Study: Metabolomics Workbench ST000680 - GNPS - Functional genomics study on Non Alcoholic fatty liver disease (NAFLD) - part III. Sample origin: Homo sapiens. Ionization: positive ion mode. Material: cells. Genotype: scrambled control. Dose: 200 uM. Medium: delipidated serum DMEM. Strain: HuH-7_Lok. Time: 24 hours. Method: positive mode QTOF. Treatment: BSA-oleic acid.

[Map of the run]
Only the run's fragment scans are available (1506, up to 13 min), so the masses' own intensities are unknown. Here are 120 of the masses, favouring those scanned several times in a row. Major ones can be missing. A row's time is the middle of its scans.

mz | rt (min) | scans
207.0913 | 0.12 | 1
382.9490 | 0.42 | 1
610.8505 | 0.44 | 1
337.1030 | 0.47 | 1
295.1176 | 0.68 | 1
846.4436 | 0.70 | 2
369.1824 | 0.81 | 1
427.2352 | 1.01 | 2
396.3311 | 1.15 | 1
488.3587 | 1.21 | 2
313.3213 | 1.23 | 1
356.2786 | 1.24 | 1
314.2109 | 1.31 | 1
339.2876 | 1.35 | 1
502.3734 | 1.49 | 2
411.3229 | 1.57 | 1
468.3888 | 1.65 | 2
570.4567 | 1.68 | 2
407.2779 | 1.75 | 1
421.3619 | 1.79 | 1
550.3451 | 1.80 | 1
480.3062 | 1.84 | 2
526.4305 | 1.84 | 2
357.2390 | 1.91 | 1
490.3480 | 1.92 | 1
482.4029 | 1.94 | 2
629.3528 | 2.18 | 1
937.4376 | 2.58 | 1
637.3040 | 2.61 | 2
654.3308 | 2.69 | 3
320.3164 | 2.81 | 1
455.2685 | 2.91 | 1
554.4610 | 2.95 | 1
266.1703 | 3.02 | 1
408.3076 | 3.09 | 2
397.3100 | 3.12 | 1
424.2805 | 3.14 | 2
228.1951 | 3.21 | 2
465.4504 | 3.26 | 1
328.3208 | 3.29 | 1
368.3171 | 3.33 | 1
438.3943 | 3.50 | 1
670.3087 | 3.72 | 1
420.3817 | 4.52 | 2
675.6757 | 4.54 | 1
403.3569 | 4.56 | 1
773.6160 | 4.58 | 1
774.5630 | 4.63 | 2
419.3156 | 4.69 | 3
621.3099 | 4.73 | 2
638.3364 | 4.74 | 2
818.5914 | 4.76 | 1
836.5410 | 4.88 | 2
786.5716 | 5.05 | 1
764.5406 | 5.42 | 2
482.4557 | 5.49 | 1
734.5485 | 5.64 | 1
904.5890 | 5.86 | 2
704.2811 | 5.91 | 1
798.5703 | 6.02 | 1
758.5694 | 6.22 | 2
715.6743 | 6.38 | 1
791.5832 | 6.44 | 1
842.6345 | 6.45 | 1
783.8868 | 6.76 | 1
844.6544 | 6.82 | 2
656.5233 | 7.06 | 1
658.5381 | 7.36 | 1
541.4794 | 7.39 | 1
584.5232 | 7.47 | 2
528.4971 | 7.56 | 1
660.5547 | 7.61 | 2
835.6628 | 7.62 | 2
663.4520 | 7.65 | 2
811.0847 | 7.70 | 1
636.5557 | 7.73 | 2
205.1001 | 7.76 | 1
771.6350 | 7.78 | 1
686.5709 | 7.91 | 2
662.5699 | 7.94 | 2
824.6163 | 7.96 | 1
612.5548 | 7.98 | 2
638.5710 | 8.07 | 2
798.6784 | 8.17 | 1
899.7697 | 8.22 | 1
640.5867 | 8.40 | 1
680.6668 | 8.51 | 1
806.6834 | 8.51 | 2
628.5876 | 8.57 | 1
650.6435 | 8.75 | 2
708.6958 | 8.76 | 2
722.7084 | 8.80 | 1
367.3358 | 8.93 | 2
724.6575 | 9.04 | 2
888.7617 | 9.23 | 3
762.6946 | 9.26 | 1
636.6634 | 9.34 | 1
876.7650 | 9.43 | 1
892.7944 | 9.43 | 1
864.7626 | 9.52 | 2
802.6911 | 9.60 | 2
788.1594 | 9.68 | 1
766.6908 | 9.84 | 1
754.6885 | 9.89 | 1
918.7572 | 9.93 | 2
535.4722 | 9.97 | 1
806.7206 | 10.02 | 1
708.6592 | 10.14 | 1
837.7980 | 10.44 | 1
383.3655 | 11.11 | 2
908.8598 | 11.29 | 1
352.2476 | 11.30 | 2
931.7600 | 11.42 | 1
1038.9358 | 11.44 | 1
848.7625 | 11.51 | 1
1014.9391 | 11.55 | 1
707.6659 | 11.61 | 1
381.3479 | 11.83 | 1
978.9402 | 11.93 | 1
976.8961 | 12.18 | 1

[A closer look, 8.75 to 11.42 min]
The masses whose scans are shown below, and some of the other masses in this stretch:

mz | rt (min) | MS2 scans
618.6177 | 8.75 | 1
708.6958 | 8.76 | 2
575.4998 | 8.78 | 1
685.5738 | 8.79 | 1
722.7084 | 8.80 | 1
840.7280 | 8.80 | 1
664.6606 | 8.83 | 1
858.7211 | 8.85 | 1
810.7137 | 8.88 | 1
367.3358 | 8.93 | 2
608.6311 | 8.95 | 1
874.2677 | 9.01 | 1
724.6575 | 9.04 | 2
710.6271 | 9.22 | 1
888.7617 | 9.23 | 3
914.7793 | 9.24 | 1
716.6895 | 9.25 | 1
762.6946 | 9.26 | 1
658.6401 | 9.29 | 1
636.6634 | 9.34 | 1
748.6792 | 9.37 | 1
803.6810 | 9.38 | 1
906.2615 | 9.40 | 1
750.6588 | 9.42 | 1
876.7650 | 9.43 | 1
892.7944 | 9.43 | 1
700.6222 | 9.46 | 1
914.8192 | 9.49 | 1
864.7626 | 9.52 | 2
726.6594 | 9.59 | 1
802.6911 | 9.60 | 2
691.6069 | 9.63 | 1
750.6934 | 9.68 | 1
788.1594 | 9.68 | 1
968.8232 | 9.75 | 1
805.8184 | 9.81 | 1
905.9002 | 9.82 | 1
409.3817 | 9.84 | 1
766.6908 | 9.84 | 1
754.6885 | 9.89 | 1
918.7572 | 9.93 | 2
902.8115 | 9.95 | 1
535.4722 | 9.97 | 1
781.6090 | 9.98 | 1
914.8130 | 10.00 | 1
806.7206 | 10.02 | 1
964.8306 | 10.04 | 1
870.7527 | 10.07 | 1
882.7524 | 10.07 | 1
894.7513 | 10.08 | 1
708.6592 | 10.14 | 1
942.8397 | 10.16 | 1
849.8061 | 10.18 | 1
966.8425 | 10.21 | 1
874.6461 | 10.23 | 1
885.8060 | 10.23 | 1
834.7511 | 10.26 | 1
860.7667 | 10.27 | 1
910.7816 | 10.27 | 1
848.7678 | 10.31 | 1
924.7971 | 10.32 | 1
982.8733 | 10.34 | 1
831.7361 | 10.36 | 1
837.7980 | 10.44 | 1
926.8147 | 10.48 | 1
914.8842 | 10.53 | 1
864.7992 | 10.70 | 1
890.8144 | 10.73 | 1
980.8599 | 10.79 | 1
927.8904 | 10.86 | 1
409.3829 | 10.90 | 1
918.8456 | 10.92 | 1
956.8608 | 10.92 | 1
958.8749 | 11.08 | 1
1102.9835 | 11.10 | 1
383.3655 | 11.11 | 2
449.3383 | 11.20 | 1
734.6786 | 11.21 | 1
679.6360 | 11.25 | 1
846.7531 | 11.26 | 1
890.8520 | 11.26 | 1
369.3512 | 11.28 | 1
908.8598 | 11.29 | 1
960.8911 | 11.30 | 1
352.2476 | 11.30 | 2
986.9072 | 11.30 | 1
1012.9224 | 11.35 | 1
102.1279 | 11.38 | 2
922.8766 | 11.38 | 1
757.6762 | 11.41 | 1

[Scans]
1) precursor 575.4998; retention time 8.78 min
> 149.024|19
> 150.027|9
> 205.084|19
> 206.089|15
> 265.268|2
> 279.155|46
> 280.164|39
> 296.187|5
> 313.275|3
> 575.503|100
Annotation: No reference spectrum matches. Tentative formulas, best first: C35H68NaO4+, score 0.08.

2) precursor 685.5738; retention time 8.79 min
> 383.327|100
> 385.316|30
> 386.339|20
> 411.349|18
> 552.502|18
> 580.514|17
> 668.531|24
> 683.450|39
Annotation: Ion formula probably C42H78NaO5+.
Annotated peaks:
383.327 = C25H44NaO+
411.349 = C25H47O4+
580.514 = C38H69NaO2+•

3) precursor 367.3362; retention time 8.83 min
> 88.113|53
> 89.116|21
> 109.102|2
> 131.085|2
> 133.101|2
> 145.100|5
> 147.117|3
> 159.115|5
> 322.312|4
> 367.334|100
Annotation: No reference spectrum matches. No formula scored well. Fragments with one fitting formula: 147.117 C11H15+, 88.113 C5H14N+.

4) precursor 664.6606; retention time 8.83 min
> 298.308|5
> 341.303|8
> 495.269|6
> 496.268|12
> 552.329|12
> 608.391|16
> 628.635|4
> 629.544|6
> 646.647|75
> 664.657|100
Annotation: Tentatively the lipid Cer 43:1;O2 (C43H85NO3, [M+H]+). (p = 0.58).
Annotated peaks:
298.308 = C19H40NO+
341.303 = C21H41O3+
628.635 = C43H82NO+ (loss of 2 H2O)
646.647 = C43H84NO2+ (loss of H2O)
664.657 = C43H86NO3+ (precursor)

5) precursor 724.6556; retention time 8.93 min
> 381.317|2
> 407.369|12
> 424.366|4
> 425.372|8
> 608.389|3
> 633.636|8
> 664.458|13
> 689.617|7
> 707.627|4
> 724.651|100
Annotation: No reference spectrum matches. No formula scored well. Losses from the precursor: NH3 to 707.627, H2O + NH3 to 689.617.

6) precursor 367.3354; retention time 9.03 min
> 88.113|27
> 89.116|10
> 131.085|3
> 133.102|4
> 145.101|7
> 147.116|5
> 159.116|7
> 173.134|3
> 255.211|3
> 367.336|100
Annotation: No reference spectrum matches. No formula scored well. Fragments with one fitting formula: 147.116 C11H15+, 145.101 C11H13+, 133.102 C10H13+, 131.085 C10H11+, 88.113 C5H14N+.

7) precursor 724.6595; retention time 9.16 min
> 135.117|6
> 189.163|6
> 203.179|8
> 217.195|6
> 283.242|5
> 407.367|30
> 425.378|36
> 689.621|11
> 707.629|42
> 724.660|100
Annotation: Ion C48H86NO3+, likely [M+NH4]+ of C48H82O3; structure open. (p = 0.82).
Annotated peaks:
135.117 = C10H15+
189.163 = C14H21+
203.179 = C15H23+
217.195 = C16H25+
283.242 = C21H31+
407.367 = C30H47+
425.378 = C30H49O+
689.621 = C48H81O2+ (loss of H2O + NH3)
707.629 = C48H83O3+ (loss of NH3)
724.660 = C48H86NO3+ (precursor)

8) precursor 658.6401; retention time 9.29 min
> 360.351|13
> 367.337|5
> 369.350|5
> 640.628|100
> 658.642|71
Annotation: Ion formula probably C42H85NNaO2+. Another ion of the same compound would help confirm this.

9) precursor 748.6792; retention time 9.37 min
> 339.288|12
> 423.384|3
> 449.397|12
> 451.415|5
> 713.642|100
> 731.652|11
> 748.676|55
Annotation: Ion C47H90NO5+, likely [M+NH4]+ of C47H86O5; structure open. (p = 0.99). Class: Glycerolipids.
Annotated peaks:
339.288 = C21H39O3+
449.397 = C29H53O3+
451.415 = C29H55O3+
713.642 = C47H85O4+ (loss of H2O + NH3)
731.652 = C47H87O5+ (loss of NH3)
748.676 = C47H90NO5+ (precursor)

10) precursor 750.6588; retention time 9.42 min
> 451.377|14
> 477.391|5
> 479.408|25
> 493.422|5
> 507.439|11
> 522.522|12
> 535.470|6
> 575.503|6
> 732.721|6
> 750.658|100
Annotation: Ion formula C46H88NO6+; adduct and structure open. (p = 0.99). Class: Glycerolipids.
Annotated peaks:
451.377 = C28H51O4+
477.391 = C30H53O4+
479.408 = C30H55O4+
493.422 = C31H57O4+
507.439 = C32H59O4+
522.522 = C34H68NO2+
535.470 = C34H63O4+
575.503 = C37H67O4+ (loss of C9H21NO2)
750.658 = C46H88NO6+ (precursor)

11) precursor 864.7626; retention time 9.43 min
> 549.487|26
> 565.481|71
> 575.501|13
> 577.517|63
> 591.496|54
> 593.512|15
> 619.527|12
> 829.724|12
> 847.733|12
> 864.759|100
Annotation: Ion formula probably C53H102NO7+.
Annotated peaks:
549.487 = C35H65O4+
565.481 = C35H65O5+
575.501 = C37H67O4+
577.517 = C37H69O4+
591.496 = C37H67O5+
593.512 = C37H69O5+
619.527 = C39H71O5+
829.724 = C53H97O6+ (loss of H2O + NH3)
847.733 = C53H99O7+ (loss of NH3)
864.759 = C53H102NO7+ (precursor)

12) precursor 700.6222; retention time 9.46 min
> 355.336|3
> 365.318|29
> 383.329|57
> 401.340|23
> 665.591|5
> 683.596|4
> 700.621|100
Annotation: Ion C45H82NO4+, likely [M+NH4]+ of C45H78O4; structure open. (p = 0.94). Class: Steroids and steroid derivatives.
Annotated peaks:
355.336 = C26H43+
365.318 = C27H41+
383.329 = C27H43O+
401.340 = C27H45O2+
683.596 = C45H79O4+ (loss of NH3)
700.621 = C45H82NO4+ (precursor)

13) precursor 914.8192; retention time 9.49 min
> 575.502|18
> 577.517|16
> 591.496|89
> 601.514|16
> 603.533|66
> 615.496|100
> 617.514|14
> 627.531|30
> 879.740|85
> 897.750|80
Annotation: triacylglycerol; TG 55:4; C58H104O6; [M+NH4]+.
Annotated peaks:
575.502 = C37H67O4+
577.517 = C37H69O4+
591.496 = C37H67O5+
601.514 = C39H69O4+
603.533 = C39H71O4+
615.496 = C39H67O5+
617.514 = C39H69O5+
627.531 = C41H71O4+

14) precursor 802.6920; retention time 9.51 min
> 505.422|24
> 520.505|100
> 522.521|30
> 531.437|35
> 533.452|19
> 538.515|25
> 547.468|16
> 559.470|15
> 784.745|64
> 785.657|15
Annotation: Ion formula probably C50H92NO6+. (p = 0.66).
Annotated peaks:
505.422 = C32H57O4+
520.505 = C34H66NO2+
522.521 = C34H68NO2+
531.437 = C34H59O4+
533.452 = C34H61O4+
538.515 = C34H68NO3+
547.468 = C35H63O4+
559.470 = C36H63O4+

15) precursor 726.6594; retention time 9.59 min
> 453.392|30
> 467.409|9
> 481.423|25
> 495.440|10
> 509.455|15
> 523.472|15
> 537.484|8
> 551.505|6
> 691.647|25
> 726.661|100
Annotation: Ion formula C44H88NO6+; adduct and structure open. (p = 1.00). Class: Glycerolipids.
Annotated peaks:
453.392 = C28H53O4+
467.409 = C29H55O4+
481.423 = C30H57O4+
495.440 = C31H59O4+
509.455 = C32H61O4+
523.472 = C33H63O4+
537.484 = C34H65O4+ (loss of C10H23NO2)
551.505 = C35H67O4+ (loss of C9H21NO2)
726.661 = C44H88NO6+ (precursor)

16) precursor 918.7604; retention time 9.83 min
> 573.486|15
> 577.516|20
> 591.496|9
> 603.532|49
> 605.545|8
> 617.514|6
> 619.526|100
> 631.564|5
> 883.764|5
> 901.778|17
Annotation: Ion C59H100NO6+, likely [M+NH4]+ of C59H96O6; structure open. (p = 0.87). Class: Glycerolipids.
Annotated peaks:
573.486 = C37H65O4+
577.516 = C37H69O4+
591.496 = C37H67O5+
603.532 = C39H71O4+
617.514 = C39H69O5+
619.526 = C39H71O5+
631.564 = C41H75O4+

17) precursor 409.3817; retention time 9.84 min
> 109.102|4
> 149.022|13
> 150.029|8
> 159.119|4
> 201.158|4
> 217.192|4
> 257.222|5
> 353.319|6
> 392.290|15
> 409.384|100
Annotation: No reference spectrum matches. No formula scored well. Losses from the precursor: C4H8 to 353.319. Fragments with one fitting formula: 109.102 C8H13+.

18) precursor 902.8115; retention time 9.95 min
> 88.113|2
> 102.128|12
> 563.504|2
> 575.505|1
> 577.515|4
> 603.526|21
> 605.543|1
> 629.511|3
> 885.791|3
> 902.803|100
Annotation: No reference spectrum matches. No formula scored well. Losses from the precursor: NH3 to 885.791. Fragments with one fitting formula: 102.128 C6H16N+.

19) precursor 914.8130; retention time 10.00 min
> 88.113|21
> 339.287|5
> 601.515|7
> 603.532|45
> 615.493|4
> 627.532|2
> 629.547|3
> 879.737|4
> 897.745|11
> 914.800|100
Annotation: Ion formula C58H108NO6+; adduct and structure open. (p = 0.99). Class: Glycerolipids.
Annotated peaks:
339.287 = C21H39O3+
601.515 = C39H69O4+
603.532 = C39H71O4+
615.493 = C39H67O5+
627.532 = C41H71O4+
629.547 = C41H73O4+

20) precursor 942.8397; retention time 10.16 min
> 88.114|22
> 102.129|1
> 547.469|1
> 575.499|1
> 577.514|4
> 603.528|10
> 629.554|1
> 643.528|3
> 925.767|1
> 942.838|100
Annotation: Ion formula probably C60H110NO6+. What was isolated is the M+2 isotope of that ion.

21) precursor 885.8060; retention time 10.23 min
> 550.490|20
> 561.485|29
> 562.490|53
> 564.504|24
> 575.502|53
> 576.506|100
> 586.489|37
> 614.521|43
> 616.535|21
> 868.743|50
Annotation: Ion formula probably C57H106NO5+. What was isolated is the M+1 isotope of that ion.

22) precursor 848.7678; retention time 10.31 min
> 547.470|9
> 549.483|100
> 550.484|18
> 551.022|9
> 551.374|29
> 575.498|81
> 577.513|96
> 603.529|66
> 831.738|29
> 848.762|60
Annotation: Lipid: TG 50:2 (C53H98O6, [M+NH4]+).
Annotated peaks:
547.470 = C35H63O4+
831.738 = C53H99O6+ (loss of NH3)
848.762 = C53H102NO6+ (precursor)

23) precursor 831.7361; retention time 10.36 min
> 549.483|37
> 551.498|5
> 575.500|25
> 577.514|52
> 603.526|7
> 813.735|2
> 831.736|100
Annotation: Appears at about the same time as scan 22, and together they fit one molecule, C53H98O6, as [M+NH4]+ there and [M+H]+ here. That would make the ion C53H99O6+.

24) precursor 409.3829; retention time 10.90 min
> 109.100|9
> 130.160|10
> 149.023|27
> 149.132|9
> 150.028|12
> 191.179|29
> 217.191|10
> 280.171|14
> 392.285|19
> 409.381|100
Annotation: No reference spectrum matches. No formula scored well. Fragments with one fitting formula: 149.132 C11H17+.

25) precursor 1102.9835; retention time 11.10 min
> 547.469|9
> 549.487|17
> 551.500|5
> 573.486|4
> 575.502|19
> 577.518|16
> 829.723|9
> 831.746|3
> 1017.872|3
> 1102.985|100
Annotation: Ion formula probably C69H132NO8+.

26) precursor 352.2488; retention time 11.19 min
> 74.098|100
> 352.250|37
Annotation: Ion formula C20H34NO4+; adduct and structure open. This scan alone may not settle the call.

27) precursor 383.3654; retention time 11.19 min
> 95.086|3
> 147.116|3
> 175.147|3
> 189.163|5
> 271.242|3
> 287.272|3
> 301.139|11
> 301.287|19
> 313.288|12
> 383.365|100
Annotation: Ion formula probably C28H47+. This scan alone may not settle the call. (p = 0.84).
Annotated peaks:
95.086 = C7H11+
147.116 = C11H15+
175.147 = C13H19+
189.163 = C14H21+ (loss of C14H26)
271.242 = C20H31+ (loss of C8H16)
287.272 = C21H35+ (loss of C7H12)
301.287 = C22H37+ (loss of C6H10)
313.288 = C23H37+ (loss of C5H10)
383.365 = C28H47+ (precursor)
Candidates, with the chance of each:
Campesterol, CC(C)C(C)CCC(C)C1CCC2C3CC=C4CC(O)CCC4(C)C3CCC12C as [M+H-H2O]+, p=0.09
C=C1CCC2(C)C(=CCC3C2CCC2(C)C(C(C)CCCC(C)C)CCC32)C1 as [M+H]+, p=0.05
6alpha-hydroxycampestanol, CC(C)C(C)CCC(C)C1CCC2C3CC(O)C4CC(O)CCC4(C)C3CCC12C as [M+H-2H2O]+, p=0.03
other, p=0.83

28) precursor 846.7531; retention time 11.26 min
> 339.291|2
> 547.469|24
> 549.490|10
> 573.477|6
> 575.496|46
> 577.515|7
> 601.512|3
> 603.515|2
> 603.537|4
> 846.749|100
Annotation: [M+NH4]+ of TG 50:3, C53H96O6 (rule-based lipid annotation). Only the total of carbons and double bonds is known.
Annotated peaks:
339.291 = C21H39O3+
547.469 = C35H63O4+
549.490 = C35H65O4+
573.477 = C36H63NO4+•
577.515 = C37H69O4+
603.537 = C39H71O4+
846.749 = C53H100NO6+ (precursor)

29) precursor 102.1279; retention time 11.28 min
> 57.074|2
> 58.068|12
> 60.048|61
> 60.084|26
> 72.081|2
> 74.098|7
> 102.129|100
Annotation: Ion formula probably C6H16N+. Possibly formed in the source.

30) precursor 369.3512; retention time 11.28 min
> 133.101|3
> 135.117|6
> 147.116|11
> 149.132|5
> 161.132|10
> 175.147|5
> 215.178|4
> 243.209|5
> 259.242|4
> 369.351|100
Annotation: Ion formula C27H45+; adduct and structure open. (p = 1.00). Class: Steroids and steroid derivatives. Possibly formed in the source.
Annotated peaks:
133.101 = C10H13+
135.117 = C10H15+
147.116 = C11H15+
149.132 = C11H17+
161.132 = C12H17+
175.147 = C13H19+ (loss of C14H26)
215.178 = C16H23+ (loss of C11H22)
243.209 = C18H27+ (loss of C9H18)
259.242 = C19H31+ (loss of C8H14)
369.351 = C27H45+ (precursor)

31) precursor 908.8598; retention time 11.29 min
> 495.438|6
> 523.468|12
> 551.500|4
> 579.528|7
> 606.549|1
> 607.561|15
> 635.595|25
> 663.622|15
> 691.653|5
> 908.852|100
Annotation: Lipid: TG 54:0 (C57H110O6, [M+NH4]+).
Annotated peaks:
495.438 = C31H59O4+
523.468 = C33H63O4+
551.500 = C35H67O4+
635.595 = C41H79O4+

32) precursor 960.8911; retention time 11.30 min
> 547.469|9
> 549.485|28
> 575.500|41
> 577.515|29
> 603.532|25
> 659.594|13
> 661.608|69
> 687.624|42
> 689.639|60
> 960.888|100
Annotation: triacylglycerol; TG 58:2; C61H114O6; [M+NH4]+.
Annotated peaks:
547.469 = C35H63O4+
549.485 = C35H65O4+
575.500 = C37H67O4+
577.515 = C37H69O4+
603.532 = C39H71O4+
659.594 = C43H79O4+
661.608 = C43H81O4+
687.624 = C45H83O4+
689.639 = C45H85O4+
960.888 = C61H118NO6+ (precursor)

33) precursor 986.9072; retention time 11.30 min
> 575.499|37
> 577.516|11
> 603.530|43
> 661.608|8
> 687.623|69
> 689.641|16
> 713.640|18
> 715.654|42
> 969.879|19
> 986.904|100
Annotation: [M+NH4]+ of TG 60:3, C63H116O6 (rule-based lipid annotation). Only the total of carbons and double bonds is known.
Annotated peaks:
575.499 = C37H67O4+
577.516 = C37H69O4+
603.530 = C39H71O4+
661.608 = C43H81O4+
687.623 = C45H83O4+
689.641 = C45H85O4+
713.640 = C47H85O4+
715.654 = C47H87O4+
969.879 = C63H117O6+ (loss of NH3)
986.904 = C63H120NO6+ (precursor)

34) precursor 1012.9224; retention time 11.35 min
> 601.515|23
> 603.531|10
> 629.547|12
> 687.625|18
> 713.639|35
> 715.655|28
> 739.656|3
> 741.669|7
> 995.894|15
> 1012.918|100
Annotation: Level 3: TG 62:4 | C65H118O6 | [M+NH4]+.
Annotated peaks:
601.515 = C39H69O4+
603.531 = C39H71O4+
629.547 = C41H73O4+
687.625 = C45H83O4+
713.639 = C47H85O4+
715.655 = C47H87O4+
739.656 = C49H87O4+
995.894 = C65H119O6+ (loss of NH3)
1012.918 = C65H122NO6+ (precursor)

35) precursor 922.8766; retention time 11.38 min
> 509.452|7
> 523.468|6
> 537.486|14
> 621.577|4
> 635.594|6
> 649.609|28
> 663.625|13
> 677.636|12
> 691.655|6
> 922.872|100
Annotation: Level 3: TG 55:0 | C58H112O6 | [M+NH4]+. Sum composition; the individual chains are not resolved.
Annotated peaks:
509.452 = C32H61O4+
523.468 = C33H63O4+
537.486 = C34H65O4+
621.577 = C40H77O4+
635.594 = C41H79O4+
649.609 = C42H81O4+
663.625 = C43H83O4+
691.655 = C45H87O4+
922.872 = C58H116NO6+ (precursor)

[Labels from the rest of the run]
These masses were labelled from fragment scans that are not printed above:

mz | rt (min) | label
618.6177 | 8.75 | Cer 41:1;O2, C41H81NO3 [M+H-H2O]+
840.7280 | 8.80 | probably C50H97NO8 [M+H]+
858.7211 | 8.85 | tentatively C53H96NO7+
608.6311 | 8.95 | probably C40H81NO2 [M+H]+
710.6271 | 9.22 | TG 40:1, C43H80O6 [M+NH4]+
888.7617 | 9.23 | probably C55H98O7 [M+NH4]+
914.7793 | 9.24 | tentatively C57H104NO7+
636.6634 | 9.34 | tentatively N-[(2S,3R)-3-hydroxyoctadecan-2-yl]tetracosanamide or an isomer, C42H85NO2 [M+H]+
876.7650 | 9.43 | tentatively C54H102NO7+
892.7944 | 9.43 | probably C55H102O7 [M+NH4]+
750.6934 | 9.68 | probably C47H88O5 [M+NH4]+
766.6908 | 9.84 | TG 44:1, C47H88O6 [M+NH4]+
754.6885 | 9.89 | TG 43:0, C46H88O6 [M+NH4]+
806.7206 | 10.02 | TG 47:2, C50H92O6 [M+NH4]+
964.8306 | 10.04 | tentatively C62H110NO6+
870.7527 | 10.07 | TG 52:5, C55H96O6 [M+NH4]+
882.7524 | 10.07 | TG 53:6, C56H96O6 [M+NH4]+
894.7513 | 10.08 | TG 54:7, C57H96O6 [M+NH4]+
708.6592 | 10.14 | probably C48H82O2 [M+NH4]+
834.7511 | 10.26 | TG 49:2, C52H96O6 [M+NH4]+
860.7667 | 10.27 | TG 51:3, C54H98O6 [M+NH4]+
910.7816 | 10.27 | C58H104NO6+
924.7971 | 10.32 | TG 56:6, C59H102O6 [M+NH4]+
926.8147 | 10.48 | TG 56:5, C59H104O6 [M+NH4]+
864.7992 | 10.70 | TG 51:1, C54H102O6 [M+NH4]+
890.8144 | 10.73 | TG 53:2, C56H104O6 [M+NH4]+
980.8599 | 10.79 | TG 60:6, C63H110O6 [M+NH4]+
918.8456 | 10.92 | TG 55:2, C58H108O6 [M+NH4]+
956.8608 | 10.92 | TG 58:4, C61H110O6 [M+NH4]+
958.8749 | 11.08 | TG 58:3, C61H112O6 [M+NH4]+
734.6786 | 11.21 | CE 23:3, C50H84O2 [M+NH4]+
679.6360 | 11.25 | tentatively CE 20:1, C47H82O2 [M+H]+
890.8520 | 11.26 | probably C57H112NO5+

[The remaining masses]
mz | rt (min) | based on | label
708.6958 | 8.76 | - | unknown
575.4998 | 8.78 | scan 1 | unknown
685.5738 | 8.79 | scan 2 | tentatively C42H78NaO5+
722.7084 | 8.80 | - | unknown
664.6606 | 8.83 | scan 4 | tentatively Cer 43:1;O2, C43H85NO3 [M+H]+
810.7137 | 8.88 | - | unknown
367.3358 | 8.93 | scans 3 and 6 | unknown
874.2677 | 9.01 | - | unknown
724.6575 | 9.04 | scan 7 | probably C48H82O3 [M+NH4]+
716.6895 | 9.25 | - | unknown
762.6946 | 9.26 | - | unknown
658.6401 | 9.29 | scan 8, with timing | probably [M+Na]+ of the molecule that gives 636.6634 (C42H85NO2)
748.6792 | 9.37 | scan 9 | probably C47H86O5 [M+NH4]+
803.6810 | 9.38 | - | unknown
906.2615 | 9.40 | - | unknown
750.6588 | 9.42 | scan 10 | C46H88NO6+
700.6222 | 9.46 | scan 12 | probably C45H78O4 [M+NH4]+
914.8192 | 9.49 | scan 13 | TG 55:4, C58H104O6 [M+NH4]+
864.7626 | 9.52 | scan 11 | tentatively C53H102NO7+
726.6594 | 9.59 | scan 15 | C44H88NO6+
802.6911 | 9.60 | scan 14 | tentatively C50H92NO6+
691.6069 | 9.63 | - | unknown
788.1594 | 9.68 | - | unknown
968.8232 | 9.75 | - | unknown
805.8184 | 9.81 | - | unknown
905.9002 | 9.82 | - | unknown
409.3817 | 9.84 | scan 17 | unknown
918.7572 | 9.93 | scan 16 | probably C59H96O6 [M+NH4]+
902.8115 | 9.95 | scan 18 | unknown
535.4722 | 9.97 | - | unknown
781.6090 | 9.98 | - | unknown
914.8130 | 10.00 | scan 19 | C58H108NO6+
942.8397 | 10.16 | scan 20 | perhaps an isotope peak of C60H110NO6+
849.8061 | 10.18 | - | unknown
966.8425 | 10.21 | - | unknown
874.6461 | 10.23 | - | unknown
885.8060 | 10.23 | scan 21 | perhaps an isotope peak of C57H106NO5+
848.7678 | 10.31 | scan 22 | TG 50:2, C53H98O6 [M+NH4]+
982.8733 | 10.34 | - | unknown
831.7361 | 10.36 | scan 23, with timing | probably [M+H]+ of the molecule that gives 848.7678 (TG 50:2)
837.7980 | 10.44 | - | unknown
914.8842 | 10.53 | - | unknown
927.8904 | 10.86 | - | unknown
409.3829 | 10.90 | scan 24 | unknown
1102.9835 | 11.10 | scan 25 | tentatively C69H132NO8+
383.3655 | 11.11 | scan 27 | tentatively C28H47+
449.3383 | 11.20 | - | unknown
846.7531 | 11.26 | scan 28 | TG 50:3, C53H96O6 [M+NH4]+
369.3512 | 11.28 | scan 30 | C27H45+
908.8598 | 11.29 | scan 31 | TG 54:0, C57H110O6 [M+NH4]+
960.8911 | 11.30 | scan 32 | TG 58:2, C61H114O6 [M+NH4]+
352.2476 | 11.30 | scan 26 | probably C20H34NO4+
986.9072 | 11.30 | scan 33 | TG 60:3, C63H116O6 [M+NH4]+
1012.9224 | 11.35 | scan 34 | TG 62:4, C65H118O6 [M+NH4]+
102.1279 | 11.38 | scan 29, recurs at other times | tentatively C6H16N+ (perhaps background, or a peak's tail)
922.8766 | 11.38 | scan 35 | TG 55:0, C58H112O6 [M+NH4]+
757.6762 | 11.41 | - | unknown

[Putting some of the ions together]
- At 9.34 min, 2 masses probably come from one molecule, tentatively N-[(2S,3R)-3-hydroxyoctadecan-2-yl]tetracosanamide or an isomer (C42H85NO2): 636.6634 [M+H]+ and 658.6401 [M+Na]+.
- At 10.31 min, 2 masses probably come from one molecule, TG 50:2 (C53H98O6): 848.7678 [M+NH4]+ and 831.7361 [M+H]+.